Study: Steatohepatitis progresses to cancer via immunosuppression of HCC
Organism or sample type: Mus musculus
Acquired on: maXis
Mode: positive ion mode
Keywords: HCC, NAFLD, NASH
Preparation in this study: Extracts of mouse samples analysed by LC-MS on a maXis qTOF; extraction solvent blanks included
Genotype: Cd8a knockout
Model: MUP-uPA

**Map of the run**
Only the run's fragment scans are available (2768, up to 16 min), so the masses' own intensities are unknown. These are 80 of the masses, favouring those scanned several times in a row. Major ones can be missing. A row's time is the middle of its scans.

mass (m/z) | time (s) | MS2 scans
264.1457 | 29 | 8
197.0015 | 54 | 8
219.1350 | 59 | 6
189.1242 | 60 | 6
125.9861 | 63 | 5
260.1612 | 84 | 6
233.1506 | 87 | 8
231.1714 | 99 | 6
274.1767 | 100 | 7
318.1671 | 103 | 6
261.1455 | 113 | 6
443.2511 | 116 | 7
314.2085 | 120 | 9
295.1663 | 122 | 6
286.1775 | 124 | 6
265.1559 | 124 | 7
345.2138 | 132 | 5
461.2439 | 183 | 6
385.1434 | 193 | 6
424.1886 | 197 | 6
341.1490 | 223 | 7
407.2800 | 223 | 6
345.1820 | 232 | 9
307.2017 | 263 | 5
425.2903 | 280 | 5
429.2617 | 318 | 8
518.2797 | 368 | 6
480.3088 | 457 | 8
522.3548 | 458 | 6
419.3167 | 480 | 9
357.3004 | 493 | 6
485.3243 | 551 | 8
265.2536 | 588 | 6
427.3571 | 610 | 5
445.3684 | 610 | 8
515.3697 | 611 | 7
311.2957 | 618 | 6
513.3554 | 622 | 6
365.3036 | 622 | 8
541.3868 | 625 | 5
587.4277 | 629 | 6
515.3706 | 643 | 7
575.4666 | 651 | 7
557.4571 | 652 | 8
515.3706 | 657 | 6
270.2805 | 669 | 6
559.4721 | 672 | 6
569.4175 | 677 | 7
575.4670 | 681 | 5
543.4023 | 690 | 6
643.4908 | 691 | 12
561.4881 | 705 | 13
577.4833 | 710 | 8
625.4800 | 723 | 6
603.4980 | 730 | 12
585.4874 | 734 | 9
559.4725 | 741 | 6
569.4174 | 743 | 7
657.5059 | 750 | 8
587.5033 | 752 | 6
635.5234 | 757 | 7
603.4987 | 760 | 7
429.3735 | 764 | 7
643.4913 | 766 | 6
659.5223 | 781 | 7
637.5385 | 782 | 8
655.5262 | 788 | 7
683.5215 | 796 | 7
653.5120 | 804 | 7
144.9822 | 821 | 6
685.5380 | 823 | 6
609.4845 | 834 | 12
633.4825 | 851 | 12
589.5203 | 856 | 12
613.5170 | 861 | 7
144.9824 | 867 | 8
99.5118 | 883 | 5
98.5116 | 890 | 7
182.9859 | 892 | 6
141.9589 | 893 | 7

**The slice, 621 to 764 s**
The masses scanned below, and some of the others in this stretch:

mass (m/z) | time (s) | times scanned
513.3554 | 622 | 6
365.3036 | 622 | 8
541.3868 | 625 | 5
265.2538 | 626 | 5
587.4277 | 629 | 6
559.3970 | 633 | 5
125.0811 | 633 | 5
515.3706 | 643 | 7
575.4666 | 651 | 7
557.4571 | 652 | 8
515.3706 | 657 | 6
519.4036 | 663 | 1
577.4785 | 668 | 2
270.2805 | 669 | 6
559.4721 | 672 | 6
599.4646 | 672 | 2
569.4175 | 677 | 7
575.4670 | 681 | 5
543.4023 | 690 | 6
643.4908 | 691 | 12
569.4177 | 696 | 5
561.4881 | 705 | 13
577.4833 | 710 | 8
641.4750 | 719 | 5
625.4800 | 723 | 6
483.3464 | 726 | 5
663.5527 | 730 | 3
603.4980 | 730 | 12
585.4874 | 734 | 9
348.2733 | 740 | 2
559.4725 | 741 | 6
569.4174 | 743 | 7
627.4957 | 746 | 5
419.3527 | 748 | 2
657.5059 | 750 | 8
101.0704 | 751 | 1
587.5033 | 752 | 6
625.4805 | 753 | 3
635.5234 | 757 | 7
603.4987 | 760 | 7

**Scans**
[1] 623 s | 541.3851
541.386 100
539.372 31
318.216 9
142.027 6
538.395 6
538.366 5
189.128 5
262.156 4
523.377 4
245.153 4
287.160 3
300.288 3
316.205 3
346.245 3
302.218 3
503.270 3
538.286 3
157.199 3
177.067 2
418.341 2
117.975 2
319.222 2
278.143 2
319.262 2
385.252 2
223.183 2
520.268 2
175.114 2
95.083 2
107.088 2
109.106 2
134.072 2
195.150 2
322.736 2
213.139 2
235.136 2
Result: Neutral losses: H2O to 523.377. Tentative formulas, best first: C29H53N2O7+ 0.72. If right, neutral C29H52N2O7, [M+H]+. Under C29H53N2O7+: assigned product ions: 523.377 C29H51N2O6+, 300.288 C18H38NO2+, 287.160 C13H23N2O5+, 245.153 C16H21O2+, 223.183 C13H23N2O+, 213.139 C14H17N2+, 195.150 C11H19N2O+, 189.128 C13H17O+, 177.067 C9H9N2O2+.

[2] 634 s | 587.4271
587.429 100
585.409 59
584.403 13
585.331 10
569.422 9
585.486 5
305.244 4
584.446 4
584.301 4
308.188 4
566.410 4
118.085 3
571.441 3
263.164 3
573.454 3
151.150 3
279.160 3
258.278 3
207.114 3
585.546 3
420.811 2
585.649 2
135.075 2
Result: Tentative composition C34H60NaO6+. This scan alone may not settle the call.

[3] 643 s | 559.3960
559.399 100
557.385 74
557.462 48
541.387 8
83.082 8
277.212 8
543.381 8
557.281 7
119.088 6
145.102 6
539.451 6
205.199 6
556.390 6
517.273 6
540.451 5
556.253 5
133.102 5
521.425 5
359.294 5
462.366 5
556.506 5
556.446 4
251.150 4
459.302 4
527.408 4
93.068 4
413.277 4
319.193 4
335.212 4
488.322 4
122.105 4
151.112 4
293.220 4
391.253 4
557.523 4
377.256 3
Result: Neutral losses: H2O to 541.387. By mass alone: 145.102 C11H13+, 133.102 C10H13+.

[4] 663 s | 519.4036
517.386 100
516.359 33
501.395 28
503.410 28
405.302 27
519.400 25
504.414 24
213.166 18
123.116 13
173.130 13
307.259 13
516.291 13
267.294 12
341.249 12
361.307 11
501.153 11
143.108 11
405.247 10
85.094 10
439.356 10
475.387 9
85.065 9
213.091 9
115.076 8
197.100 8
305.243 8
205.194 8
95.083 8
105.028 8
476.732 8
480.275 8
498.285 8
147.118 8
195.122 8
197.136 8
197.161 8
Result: Neutral losses: H2O to 501.395. By mass alone: 147.118 C11H15+, 143.108 C8H15O2+.

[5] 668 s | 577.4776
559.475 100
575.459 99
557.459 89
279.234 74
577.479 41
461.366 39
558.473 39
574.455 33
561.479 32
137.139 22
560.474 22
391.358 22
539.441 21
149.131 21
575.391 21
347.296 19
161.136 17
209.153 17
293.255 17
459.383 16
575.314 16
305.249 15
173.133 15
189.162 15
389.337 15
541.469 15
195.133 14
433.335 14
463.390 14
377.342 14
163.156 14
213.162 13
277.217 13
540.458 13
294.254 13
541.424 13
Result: By mass alone: 173.133 C13H17+, 163.156 C6H19N4O+.

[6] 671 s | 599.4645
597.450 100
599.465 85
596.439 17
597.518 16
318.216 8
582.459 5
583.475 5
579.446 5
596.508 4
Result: Tentative composition C36H64NaO5+. This ion alone may not settle the call.

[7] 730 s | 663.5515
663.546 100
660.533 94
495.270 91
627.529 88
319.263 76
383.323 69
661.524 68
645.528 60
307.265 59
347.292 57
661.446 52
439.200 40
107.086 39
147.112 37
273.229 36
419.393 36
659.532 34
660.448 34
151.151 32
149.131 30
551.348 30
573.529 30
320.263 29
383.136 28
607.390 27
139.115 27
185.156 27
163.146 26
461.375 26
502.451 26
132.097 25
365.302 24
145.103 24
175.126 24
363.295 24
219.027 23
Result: Neutral losses: 2 H2O to 627.529. By mass alone: 147.112 C6H15N2O2+, 145.103 C11H13+, 107.086 C8H11+.

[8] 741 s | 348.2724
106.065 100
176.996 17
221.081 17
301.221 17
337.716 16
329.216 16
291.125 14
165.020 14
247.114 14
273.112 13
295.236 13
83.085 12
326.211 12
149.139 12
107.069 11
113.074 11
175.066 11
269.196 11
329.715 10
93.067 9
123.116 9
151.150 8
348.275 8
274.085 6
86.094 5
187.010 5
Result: By mass alone: 149.139 C5H17N4O+, 83.085 C6H11+.

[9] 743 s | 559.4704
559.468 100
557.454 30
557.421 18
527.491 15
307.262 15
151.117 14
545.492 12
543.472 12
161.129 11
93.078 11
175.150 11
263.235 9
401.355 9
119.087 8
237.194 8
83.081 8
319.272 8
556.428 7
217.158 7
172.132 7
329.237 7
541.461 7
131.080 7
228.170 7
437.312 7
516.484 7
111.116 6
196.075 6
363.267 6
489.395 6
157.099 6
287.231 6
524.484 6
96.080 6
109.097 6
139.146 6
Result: Tentative composition C36H63O4+. This scan alone may not settle the call.

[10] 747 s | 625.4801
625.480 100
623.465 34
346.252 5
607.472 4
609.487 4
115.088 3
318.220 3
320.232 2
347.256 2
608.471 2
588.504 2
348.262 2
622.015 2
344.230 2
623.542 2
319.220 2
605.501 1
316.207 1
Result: Tentative composition C40H65O5+. This scan alone may not settle the call.

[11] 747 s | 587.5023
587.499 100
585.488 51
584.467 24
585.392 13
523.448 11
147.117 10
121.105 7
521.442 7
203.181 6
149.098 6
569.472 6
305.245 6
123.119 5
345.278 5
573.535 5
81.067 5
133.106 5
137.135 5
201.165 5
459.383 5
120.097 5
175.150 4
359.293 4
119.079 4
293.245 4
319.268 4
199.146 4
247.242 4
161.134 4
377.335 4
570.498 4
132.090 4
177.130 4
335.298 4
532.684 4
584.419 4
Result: By mass alone: 161.134 C12H17+.

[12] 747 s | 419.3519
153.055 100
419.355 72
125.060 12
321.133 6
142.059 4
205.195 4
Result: Ion C27H47O3+, likely [M+H]+ of C27H46O3; structure open. This scan alone may not settle the call.
Fragment ions:
m/z 125.060 C7H9O2+
m/z 153.055 C8H9O3+
m/z 205.195 C15H25+
m/z 419.355 C27H47O3+ (precursor)

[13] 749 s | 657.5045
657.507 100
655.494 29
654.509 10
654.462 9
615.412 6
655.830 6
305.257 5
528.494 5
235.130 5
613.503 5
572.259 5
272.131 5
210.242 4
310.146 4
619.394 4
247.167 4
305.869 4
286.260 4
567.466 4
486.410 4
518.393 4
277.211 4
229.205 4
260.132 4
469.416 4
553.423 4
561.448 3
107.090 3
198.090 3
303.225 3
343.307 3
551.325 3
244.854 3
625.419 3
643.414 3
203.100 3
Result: Tentative composition C39H70NaO6+. This scan alone may not settle the call.

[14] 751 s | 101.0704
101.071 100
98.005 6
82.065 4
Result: Tentative composition C4H9N2O+. This scan alone may not settle the call.

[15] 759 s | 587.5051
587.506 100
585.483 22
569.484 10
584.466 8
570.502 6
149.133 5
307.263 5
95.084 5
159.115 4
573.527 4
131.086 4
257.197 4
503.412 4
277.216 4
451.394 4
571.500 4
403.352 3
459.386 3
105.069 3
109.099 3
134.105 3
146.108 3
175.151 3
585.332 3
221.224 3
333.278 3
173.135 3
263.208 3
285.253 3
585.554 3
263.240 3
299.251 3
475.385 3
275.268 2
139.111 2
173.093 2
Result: Tentative composition C38H67O4+. This scan alone may not settle the call.

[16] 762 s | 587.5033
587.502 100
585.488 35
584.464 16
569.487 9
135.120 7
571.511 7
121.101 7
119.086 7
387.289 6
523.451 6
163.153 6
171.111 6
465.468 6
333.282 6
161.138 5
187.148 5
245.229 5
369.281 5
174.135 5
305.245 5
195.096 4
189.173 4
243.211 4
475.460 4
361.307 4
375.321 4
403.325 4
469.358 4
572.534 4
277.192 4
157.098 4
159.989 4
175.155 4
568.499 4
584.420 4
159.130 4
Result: Tentative composition C38H67O4+. This scan alone may not settle the call.

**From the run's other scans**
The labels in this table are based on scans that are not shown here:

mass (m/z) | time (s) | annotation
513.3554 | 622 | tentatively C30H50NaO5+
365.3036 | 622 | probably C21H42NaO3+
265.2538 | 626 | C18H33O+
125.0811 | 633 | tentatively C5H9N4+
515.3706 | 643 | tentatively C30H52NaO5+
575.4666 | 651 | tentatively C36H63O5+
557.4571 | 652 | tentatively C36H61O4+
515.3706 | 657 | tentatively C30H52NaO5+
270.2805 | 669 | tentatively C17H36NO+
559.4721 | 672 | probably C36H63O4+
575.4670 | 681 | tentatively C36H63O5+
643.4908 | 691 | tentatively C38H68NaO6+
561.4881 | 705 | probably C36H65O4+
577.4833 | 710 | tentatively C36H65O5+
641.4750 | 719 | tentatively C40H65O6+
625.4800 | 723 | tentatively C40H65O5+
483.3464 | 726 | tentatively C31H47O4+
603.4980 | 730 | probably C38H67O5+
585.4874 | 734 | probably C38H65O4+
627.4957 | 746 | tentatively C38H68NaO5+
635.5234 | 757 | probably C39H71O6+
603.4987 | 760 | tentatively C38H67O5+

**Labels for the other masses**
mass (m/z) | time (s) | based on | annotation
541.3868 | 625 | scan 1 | not assigned
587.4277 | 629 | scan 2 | tentatively C34H60NaO6+
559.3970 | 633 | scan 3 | not assigned
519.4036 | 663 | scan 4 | not assigned
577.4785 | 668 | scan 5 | not assigned
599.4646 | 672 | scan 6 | tentatively C36H64NaO5+
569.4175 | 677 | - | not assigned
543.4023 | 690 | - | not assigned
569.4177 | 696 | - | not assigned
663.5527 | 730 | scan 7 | not assigned
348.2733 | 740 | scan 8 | not assigned
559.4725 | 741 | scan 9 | tentatively C36H63O4+
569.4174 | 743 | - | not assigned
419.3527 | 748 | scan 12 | probably C27H46O3 [M+H]+
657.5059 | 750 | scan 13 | tentatively C39H70NaO6+
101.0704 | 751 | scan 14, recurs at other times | tentatively C4H9N2O+ (perhaps background, or a peak's tail)
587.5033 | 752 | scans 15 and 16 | tentatively C38H67O4+
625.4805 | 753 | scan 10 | tentatively C40H65O5+